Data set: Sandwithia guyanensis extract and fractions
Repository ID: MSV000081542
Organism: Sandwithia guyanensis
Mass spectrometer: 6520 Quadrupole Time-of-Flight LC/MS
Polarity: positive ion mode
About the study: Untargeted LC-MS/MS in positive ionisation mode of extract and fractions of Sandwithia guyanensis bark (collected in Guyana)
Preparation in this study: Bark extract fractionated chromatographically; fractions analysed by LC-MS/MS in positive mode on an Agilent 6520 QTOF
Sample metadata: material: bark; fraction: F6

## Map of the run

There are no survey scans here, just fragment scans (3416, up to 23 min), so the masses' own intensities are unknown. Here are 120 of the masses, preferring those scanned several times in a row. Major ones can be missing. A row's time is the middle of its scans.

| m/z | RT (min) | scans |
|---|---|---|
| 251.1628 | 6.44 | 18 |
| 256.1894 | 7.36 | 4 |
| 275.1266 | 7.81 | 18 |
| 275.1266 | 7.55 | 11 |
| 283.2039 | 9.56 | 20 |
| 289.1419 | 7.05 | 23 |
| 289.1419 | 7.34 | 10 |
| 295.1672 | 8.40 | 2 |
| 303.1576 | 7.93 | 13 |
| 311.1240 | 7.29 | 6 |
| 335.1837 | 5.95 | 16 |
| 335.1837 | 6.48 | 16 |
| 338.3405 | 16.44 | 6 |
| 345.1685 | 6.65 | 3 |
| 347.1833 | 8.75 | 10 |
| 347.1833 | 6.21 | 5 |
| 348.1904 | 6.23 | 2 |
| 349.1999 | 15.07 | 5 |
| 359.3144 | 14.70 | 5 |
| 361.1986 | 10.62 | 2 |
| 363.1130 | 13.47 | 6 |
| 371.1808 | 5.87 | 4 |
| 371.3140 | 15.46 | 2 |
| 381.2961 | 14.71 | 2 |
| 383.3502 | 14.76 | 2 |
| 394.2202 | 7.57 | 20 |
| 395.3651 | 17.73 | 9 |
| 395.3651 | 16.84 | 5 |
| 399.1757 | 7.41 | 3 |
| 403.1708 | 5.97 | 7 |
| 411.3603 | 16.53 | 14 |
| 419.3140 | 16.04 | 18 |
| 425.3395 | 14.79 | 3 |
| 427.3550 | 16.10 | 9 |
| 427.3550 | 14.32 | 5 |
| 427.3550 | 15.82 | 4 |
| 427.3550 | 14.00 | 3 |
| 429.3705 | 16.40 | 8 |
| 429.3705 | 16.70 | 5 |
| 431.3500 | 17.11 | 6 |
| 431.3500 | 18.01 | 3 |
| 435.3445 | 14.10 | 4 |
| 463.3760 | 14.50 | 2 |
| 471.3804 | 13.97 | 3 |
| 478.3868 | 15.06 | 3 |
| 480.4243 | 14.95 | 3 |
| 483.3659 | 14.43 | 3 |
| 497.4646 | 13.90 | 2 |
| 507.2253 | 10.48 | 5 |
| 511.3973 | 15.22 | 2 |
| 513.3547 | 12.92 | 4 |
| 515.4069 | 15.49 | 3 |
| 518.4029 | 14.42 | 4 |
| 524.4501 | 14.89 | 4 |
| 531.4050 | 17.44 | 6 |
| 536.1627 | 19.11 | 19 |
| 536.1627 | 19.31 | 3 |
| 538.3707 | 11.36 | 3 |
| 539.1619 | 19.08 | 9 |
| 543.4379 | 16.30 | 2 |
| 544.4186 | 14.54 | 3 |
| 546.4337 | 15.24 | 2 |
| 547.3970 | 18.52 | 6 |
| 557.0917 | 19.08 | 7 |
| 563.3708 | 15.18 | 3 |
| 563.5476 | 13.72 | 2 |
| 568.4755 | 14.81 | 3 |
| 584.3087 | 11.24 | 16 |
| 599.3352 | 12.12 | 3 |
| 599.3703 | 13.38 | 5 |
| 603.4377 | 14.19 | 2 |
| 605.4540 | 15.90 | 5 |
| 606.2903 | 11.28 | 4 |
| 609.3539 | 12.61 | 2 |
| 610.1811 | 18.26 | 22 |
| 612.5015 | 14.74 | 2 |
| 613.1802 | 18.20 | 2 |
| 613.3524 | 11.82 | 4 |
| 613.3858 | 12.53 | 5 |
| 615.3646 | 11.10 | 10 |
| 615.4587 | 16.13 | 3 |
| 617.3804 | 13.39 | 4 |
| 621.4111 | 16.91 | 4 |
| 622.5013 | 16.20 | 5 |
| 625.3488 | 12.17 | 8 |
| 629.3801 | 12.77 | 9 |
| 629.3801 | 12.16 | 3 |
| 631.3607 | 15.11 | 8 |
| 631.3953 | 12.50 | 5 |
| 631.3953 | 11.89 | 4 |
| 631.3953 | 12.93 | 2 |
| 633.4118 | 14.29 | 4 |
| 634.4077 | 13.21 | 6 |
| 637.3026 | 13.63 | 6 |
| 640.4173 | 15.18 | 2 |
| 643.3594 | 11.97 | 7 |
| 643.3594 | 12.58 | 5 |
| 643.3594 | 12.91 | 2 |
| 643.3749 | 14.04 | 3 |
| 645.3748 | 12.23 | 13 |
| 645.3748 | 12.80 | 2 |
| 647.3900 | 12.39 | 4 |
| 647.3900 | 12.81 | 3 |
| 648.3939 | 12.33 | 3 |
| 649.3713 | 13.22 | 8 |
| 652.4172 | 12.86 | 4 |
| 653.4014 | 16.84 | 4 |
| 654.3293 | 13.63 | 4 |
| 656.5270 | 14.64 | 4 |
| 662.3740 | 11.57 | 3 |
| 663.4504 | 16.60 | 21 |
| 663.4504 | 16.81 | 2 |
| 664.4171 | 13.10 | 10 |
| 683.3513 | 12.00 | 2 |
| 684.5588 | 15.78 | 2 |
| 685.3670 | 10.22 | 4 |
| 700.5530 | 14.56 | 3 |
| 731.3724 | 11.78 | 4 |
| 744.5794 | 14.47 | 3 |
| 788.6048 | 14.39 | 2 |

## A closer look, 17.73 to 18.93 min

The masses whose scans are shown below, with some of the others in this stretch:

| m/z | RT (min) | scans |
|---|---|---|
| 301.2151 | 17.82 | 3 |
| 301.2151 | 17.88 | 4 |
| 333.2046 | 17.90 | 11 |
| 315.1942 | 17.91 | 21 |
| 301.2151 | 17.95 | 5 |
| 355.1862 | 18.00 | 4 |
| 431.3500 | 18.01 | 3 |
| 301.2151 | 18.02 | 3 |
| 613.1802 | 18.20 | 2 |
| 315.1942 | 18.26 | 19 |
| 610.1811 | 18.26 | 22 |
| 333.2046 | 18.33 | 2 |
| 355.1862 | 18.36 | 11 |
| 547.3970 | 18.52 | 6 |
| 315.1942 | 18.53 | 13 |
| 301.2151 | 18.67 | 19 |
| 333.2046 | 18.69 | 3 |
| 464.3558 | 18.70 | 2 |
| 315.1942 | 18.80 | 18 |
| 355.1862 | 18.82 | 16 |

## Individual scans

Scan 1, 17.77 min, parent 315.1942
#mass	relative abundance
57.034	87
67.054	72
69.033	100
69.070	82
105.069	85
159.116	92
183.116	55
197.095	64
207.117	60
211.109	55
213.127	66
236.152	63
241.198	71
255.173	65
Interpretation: Ion formula C20H27O3+; adduct and structure open. Estimated probability 0.99.
Peak assignments:
  57.034: C3H5O+
  67.054: C5H7+
  69.033: C4H5O+
  69.070: C5H9+
  159.116: C12H15+
  183.116: C14H15+
  197.095: C14H13O+
  213.127: C15H17O+
  255.173: C18H23O+ loss of C2H4O2

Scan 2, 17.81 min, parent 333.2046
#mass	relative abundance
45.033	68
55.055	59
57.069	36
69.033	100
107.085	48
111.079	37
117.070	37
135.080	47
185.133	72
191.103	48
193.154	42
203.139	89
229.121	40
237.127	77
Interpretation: Ion formula C20H29O4+; adduct and structure open. Estimated probability 0.99.
Peak assignments:
  45.033: C2H5O+
  55.055: C4H7+
  57.069: C4H9+
  69.033: C4H5O+
  107.085: C8H11+
  117.070: C9H9+
  135.080: C9H11O+
  185.133: C14H17+
  229.121: C15H17O2+
  237.127: C17H17O+

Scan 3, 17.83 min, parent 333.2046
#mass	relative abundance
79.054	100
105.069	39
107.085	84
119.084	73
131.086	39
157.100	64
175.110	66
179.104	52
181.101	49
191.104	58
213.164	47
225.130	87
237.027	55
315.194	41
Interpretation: Ion C20H29O4+, likely [M+H]+ of C20H28O4; structure open.

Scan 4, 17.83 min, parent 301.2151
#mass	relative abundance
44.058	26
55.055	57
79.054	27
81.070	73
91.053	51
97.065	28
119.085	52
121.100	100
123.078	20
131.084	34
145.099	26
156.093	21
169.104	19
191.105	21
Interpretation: Ion formula C20H29O2+; adduct and structure open. Estimated probability 0.98.
Peak assignments:
  55.055: C4H7+
  79.054: C6H7+
  81.070: C6H9+
  97.065: C6H9O+
  119.085: C9H11+
  156.093: C12H12+•

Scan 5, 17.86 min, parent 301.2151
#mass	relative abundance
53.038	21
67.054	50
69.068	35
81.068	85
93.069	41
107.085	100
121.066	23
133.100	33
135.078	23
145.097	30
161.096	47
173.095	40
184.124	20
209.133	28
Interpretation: Ion formula C20H29O2+; adduct and structure open. Estimated probability 0.99.
Peak assignments:
  53.038: C4H5+
  67.054: C5H7+
  93.069: C7H9+
  107.085: C8H11+
  161.096: C11H13O+
  173.095: C12H13O+
  184.124: C14H16+•

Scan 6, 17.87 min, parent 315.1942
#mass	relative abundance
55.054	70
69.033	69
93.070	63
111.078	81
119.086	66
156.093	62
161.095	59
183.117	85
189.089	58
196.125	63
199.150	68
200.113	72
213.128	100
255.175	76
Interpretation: Ion formula C20H27O3+; adduct and structure open. Estimated probability 0.99.
Peak assignments:
  55.054: C4H7+
  69.033: C4H5O+
  93.070: C7H9+
  119.086: C9H11+
  156.093: C12H12+•
  161.095: C11H13O+
  183.117: C14H15+
  196.125: C15H16+•
  213.128: C15H17O+
  255.175: C18H23O+ loss of C2H4O2

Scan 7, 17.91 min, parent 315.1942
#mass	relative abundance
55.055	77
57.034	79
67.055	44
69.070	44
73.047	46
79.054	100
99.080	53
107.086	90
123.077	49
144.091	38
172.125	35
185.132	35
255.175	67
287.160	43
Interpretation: Ion formula C20H27O3+; adduct and structure open. Estimated probability 0.99.
Peak assignments:
  55.055: C4H7+
  57.034: C3H5O+
  67.055: C5H7+
  69.070: C5H9+
  79.054: C6H7+
  99.080: C6H11O+
  107.086: C8H11+
  172.125: C13H16+•
  185.132: C14H17+
  255.175: C18H23O+ loss of C2H4O2

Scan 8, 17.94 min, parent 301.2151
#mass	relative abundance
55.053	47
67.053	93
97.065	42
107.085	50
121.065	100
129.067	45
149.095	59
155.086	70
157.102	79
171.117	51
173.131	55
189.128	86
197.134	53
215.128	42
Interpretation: Ion formula C20H29O2+; adduct and structure open. Estimated probability 0.98.
Peak assignments:
  55.053: C4H7+
  97.065: C6H9O+
  107.085: C8H11+
  121.065: C8H9O+
  149.095: C10H13O+
  155.086: C12H11+
  157.102: C12H13+
  171.117: C13H15+
  189.128: C13H17O+
  197.134: C15H17+

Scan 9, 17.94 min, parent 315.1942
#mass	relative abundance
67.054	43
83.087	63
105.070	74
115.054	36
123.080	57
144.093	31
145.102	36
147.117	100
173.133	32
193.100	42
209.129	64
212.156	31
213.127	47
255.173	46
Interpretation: Ion formula C20H27O3+; adduct and structure open. Estimated probability 0.99.
Peak assignments:
  67.054: C5H7+
  105.070: C8H9+
  115.054: C9H7+
  123.080: C8H11O+
  144.093: C11H12+•
  147.117: C11H15+
  173.133: C13H17+
  212.156: C16H20+•
  213.127: C15H17O+

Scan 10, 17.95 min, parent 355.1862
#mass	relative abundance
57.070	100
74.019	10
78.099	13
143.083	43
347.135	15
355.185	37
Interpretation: Ion formula C20H28NaO4+; adduct and structure open. Estimated probability 0.95.
Peak assignments:
  57.070: C4H9+
  355.185: C20H28NaO4+ (precursor)

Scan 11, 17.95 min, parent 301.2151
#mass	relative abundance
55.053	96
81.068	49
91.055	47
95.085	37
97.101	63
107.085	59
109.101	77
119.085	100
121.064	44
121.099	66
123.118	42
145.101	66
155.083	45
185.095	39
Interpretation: Ion formula C20H29O2+; adduct and structure open. Estimated probability 0.96.
Peak assignments:
  55.053: C4H7+
  91.055: C7H7+
  95.085: C7H11+
  97.101: C7H13+
  109.101: C8H13+
  119.085: C9H11+
  121.064: C8H9O+
  145.101: C11H13+

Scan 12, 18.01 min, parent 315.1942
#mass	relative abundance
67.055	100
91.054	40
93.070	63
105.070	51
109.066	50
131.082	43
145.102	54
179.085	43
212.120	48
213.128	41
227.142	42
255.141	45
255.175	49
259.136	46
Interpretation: Ion formula C20H27O3+; adduct and structure open. Estimated probability 1.00.
Peak assignments:
  67.055: C5H7+
  91.054: C7H7+
  93.070: C7H9+
  105.070: C8H9+
  109.066: C7H9O+
  145.102: C11H13+
  212.120: C15H16O+•
  213.128: C15H17O+
  255.175: C18H23O+ loss of C2H4O2

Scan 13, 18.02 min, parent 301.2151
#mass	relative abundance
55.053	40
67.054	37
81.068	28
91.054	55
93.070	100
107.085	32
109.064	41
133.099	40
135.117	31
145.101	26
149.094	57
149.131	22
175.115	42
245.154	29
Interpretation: Ion formula C20H29O2+; adduct and structure open.

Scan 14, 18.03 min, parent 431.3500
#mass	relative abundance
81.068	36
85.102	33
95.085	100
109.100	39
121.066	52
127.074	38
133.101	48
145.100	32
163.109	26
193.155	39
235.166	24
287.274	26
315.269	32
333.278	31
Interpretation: Ion formula C28H47O3+; adduct and structure open. Estimated probability 0.91.
Peak assignments:
  85.102: C6H13+
  95.085: C7H11+
  109.100: C8H13+
  121.066: C8H9O+
  133.101: C10H13+
  287.274: C21H35+
  315.269: C22H35O+
  333.278: C22H37O2+ loss of C6H10O

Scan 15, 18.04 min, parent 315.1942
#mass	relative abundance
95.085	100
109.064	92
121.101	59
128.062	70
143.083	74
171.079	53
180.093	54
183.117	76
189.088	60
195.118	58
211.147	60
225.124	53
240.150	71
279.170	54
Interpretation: Ion formula C20H27O3+; adduct and structure open. Estimated probability 0.99.
Peak assignments:
  95.085: C7H11+
  109.064: C7H9O+
  128.062: C10H8+•
  180.093: C14H12+•
  183.117: C14H15+
  240.150: C17H20O+•

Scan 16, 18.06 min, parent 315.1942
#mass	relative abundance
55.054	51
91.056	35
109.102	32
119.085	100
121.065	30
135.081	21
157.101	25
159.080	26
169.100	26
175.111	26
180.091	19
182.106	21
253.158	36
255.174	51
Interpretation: Ion formula C20H27O3+; adduct and structure open. Estimated probability 0.99.
Peak assignments:
  55.054: C4H7+
  119.085: C9H11+
  121.065: C8H9O+
  135.081: C9H11O+
  157.101: C12H13+
  159.080: C11H11O+
  175.111: C12H15O+
  253.158: C18H21O+ loss of C2H6O2
  255.174: C18H23O+ loss of C2H4O2

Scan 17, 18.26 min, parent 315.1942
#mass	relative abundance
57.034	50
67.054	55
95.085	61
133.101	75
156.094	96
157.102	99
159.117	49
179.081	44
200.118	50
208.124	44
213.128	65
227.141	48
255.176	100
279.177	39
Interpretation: Ion formula C20H27O3+; adduct and structure open.

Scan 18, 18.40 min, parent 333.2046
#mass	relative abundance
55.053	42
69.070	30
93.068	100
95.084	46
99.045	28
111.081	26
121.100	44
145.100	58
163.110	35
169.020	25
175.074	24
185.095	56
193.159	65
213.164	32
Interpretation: Ion formula C20H29O4+; adduct and structure open.

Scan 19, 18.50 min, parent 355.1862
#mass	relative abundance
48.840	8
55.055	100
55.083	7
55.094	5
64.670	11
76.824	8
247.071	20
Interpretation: Ion formula probably C20H28NaO4+. A better scan would help confirm this.

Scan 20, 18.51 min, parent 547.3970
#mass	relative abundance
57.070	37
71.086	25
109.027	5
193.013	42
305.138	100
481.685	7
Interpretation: Ion C33H55O6+, likely [M+H]+ of C33H54O6; structure open. Estimated probability 0.99. Likely class: Benzene and substituted derivatives.
Peak assignments:
  57.070: C4H9+
  71.086: C5H11+
  193.013: C9H5O5+
  305.138: C17H21O5+

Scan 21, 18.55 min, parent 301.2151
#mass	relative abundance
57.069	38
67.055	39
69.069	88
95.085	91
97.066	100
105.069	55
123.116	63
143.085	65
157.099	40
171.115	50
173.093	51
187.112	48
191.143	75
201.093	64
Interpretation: Ion formula C20H29O2+; adduct and structure open. Estimated probability 0.97.
Peak assignments:
  57.069: C4H9+
  67.055: C5H7+
  69.069: C5H9+
  95.085: C7H11+
  97.066: C6H9O+
  187.112: C13H15O+
  191.143: C13H19O+

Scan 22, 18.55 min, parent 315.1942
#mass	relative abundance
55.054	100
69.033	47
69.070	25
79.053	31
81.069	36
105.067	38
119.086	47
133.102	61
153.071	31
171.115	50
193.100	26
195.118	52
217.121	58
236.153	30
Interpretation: Ion formula C20H27O3+; adduct and structure open. Estimated probability 0.98.
Peak assignments:
  55.054: C4H7+
  69.033: C4H5O+
  69.070: C5H9+
  81.069: C6H9+
  119.086: C9H11+
  133.102: C10H13+
  153.071: C12H9+

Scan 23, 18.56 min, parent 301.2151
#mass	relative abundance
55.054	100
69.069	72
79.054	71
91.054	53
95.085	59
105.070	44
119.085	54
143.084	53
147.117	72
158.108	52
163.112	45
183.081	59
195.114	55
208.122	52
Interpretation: Ion formula C20H29O2+; adduct and structure open. Estimated probability 0.98.
Peak assignments:
  55.054: C4H7+
  79.054: C6H7+
  91.054: C7H7+
  95.085: C7H11+
  105.070: C8H9+
  119.085: C9H11+
  147.117: C11H15+
  163.112: C11H15O+

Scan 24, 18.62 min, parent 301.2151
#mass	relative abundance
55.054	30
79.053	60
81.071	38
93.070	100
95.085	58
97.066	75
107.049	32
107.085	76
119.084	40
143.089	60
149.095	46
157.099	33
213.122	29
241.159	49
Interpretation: Ion formula C20H29O2+; adduct and structure open. Estimated probability 0.99.
Peak assignments:
  55.054: C4H7+
  81.071: C6H9+
  93.070: C7H9+
  95.085: C7H11+
  97.066: C6H9O+
  107.049: C7H7O+
  107.085: C8H11+
  241.159: C17H21O+ loss of C3H8O
Possible structures for C20H28O2 [M+H]+ (probability):
  Etynodiol, C#CC1(O)CCC2C3CCC4=CC(O)CCC4C3CCC21C 0.23
  something else 0.77

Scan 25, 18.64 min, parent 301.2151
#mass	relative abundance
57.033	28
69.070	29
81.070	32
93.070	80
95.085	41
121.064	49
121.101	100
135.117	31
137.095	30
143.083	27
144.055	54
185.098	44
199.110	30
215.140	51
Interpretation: Ion formula C20H29O2+; adduct and structure open. Estimated probability 0.99.
Peak assignments:
  57.033: C3H5O+
  69.070: C5H9+
  81.070: C6H9+
  93.070: C7H9+
  95.085: C7H11+
  135.117: C10H15+
  137.095: C9H13O+
Possible structures (probability):
  Etynodiol, C#CC1(O)CCC2C3CCC4=CC(O)CCC4C3CCC21C as [M+H]+ 0.05
  C=C1CCC2C(C)(CO)CCCC2(C)C1CCC1=CCOC1=O as [M+H-H2O]+ 0.04
  something else 0.91

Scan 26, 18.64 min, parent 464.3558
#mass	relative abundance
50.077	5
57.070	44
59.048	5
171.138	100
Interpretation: C24H46O7, seen as [M+NH4]+; assigned to Tetraethylene glycol di(2-ethylhexanoate), CCCCC(CC)C(=O)OCCOCCOCCOCCOC(=O)C(CC)CCCC. Estimated probability 0.90. Likely class: Fatty Acyls.
Peak assignments:
  57.070: C4H9+ (piece *CCCC)
  171.138: C10H19O2+ (piece *CCOC(=O)C(CC)CCCC)
Possible structures for C24H46O7 [M+NH4]+ (probability):
  Tetraethylene glycol di(2-ethylhexanoate), CCCCC(CC)C(=O)OCCOCCOCCOCCOC(=O)C(CC)CCCC 0.90
  something else 0.10

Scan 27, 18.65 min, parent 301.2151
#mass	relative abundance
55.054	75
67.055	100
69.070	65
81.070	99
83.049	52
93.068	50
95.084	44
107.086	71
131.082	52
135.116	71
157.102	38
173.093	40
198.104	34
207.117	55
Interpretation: Ion formula C20H29O2+; adduct and structure open. Estimated probability 1.00.
Peak assignments:
  55.054: C4H7+
  67.055: C5H7+
  69.070: C5H9+
  81.070: C6H9+
  83.049: C5H7O+
  107.086: C8H11+
  135.116: C10H15+
  157.102: C12H13+
  198.104: C14H14O+•

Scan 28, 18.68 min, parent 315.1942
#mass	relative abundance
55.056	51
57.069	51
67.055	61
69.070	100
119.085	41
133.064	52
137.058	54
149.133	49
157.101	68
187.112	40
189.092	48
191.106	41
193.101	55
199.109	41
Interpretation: Ion formula C20H27O3+; adduct and structure open. Estimated probability 0.99.
Peak assignments:
  57.069: C4H9+
  67.055: C5H7+
  69.070: C5H9+
  119.085: C9H11+
  133.064: C9H9O+
  149.133: C11H17+
  157.101: C12H13+
  187.112: C13H15O+
  189.092: C12H13O2+
  191.106: C12H15O2+

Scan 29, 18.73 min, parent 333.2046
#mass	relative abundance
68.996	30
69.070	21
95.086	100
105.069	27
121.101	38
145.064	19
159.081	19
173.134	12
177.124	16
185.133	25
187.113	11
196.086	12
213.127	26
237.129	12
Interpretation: Ion formula C20H29O4+; adduct and structure open. Estimated probability 0.99.
Peak assignments:
  69.070: C5H9+
  95.086: C7H11+
  105.069: C8H9+
  159.081: C11H11O+
  185.133: C14H17+
  213.127: C15H17O+
  237.129: C17H17O+

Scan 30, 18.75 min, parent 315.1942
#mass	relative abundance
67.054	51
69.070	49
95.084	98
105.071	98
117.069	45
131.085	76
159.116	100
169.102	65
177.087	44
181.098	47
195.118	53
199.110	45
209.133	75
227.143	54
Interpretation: Ion formula C20H27O3+; adduct and structure open. Estimated probability 0.99.
Peak assignments:
  67.054: C5H7+
  69.070: C5H9+
  105.071: C8H9+
  117.069: C9H9+
  131.085: C10H11+
  159.116: C12H15+
  169.102: C13H13+
  195.118: C15H15+
  209.133: C16H17+
  227.143: C16H19O+ loss of C4H8O2
Possible structures for C20H26O3 [M+H]+ (probability):
  4-Oxoretinoic acid, CC(C=CC1=C(C)C(=O)CCC1(C)C)=CC=CC(C)=CC(=O)O 0.10
  something else 0.90

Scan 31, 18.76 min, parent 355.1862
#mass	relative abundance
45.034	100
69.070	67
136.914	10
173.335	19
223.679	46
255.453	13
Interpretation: Ion formula probably C20H28NaO4+. Estimated probability 0.82.
Peak assignments:
  45.034: C2H5O+
  69.070: C5H9+

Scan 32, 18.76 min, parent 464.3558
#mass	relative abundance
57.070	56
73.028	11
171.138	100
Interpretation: C24H46O7, seen as [M+NH4]+; assigned to Tetraethylene glycol di(2-ethylhexanoate), CCCCC(CC)C(=O)OCCOCCOCCOCCOC(=O)C(CC)CCCC. Estimated probability 0.91. Likely class: Fatty Acyls.
Peak assignments:
  57.070: C4H9+ (piece *CCCC)
  73.028: C3H5O2+
  171.138: C10H19O2+ (piece *CCOC(=O)C(CC)CCCC)
Possible structures for C24H46O7 [M+NH4]+ (probability):
  Tetraethylene glycol di(2-ethylhexanoate), CCCCC(CC)C(=O)OCCOCCOCCOCCOC(=O)C(CC)CCCC 0.91
  something else 0.09

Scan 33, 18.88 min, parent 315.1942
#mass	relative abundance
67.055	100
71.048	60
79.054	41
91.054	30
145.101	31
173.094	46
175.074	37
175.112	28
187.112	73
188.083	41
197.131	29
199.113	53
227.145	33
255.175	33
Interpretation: Ion formula C20H27O3+; adduct and structure open. Estimated probability 0.98.
Peak assignments:
  67.055: C5H7+
  79.054: C6H7+
  91.054: C7H7+
  145.101: C11H13+
  175.112: C12H15O+
  187.112: C13H15O+
  188.083: C12H12O2+•
  199.113: C14H15O+
  255.175: C18H23O+ loss of C2H4O2

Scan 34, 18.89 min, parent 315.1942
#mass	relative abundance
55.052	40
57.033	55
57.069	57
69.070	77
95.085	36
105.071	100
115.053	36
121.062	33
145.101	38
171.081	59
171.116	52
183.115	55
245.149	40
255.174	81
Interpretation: Ion formula C20H27O3+; adduct and structure open. Estimated probability 1.00.
Peak assignments:
  57.033: C3H5O+
  57.069: C4H9+
  69.070: C5H9+
  95.085: C7H11+
  105.071: C8H9+
  145.101: C11H13+
  171.081: C12H11O+
  255.174: C18H23O+ loss of C2H4O2
Possible structures for C20H26O3 [M+H]+ (probability):
  Jolkinolide A, CC1=C2C(=CC3C4(C)CCCC(C)(C)C4CCC34OC24)OC1=O 0.10
  something else 0.90

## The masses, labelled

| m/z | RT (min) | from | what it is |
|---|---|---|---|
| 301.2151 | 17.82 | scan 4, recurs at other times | C20H29O2+ (perhaps background, or a peak's tail) |
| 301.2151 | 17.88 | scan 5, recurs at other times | C20H29O2+ (perhaps background, or a peak's tail) |
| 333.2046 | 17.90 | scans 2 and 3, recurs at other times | probably C20H28O4 [M+H]+ (perhaps background, or a peak's tail) |
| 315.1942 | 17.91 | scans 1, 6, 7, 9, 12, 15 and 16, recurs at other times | C20H27O3+ (perhaps background, or a peak's tail) |
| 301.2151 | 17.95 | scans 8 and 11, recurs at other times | C20H29O2+ (perhaps background, or a peak's tail) |
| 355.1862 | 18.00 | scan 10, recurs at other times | C20H28NaO4+ (perhaps background, or a peak's tail) |
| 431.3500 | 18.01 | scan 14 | C28H47O3+ |
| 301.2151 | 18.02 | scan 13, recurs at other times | probably C20H29O2+ (perhaps background, or a peak's tail) |
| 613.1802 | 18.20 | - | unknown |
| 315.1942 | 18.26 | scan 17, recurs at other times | probably C20H27O3+ (perhaps background, or a peak's tail) |
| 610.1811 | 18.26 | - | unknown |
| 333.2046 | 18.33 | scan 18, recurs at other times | probably C20H29O4+ (perhaps background, or a peak's tail) |
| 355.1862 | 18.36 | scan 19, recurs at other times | tentatively C20H28NaO4+ (perhaps background, or a peak's tail) |
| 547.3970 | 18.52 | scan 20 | probably C33H54O6 [M+H]+ |
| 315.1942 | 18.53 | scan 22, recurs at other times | C20H27O3+ (perhaps background, or a peak's tail) |
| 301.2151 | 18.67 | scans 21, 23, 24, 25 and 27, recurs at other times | C20H29O2+ (perhaps background, or a peak's tail) |
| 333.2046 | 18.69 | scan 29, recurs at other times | C20H29O4+ (perhaps background, or a peak's tail) |
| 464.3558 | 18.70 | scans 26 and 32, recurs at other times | Tetraethylene glycol di(2-ethylhexanoate), C24H46O7 [M+NH4]+, usually a lab contaminant (perhaps background, or a peak's tail) |
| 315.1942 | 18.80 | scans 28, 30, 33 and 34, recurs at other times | C20H27O3+ (perhaps background, or a peak's tail) |
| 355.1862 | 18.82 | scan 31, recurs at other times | tentatively C20H28NaO4+ (perhaps background, or a peak's tail) |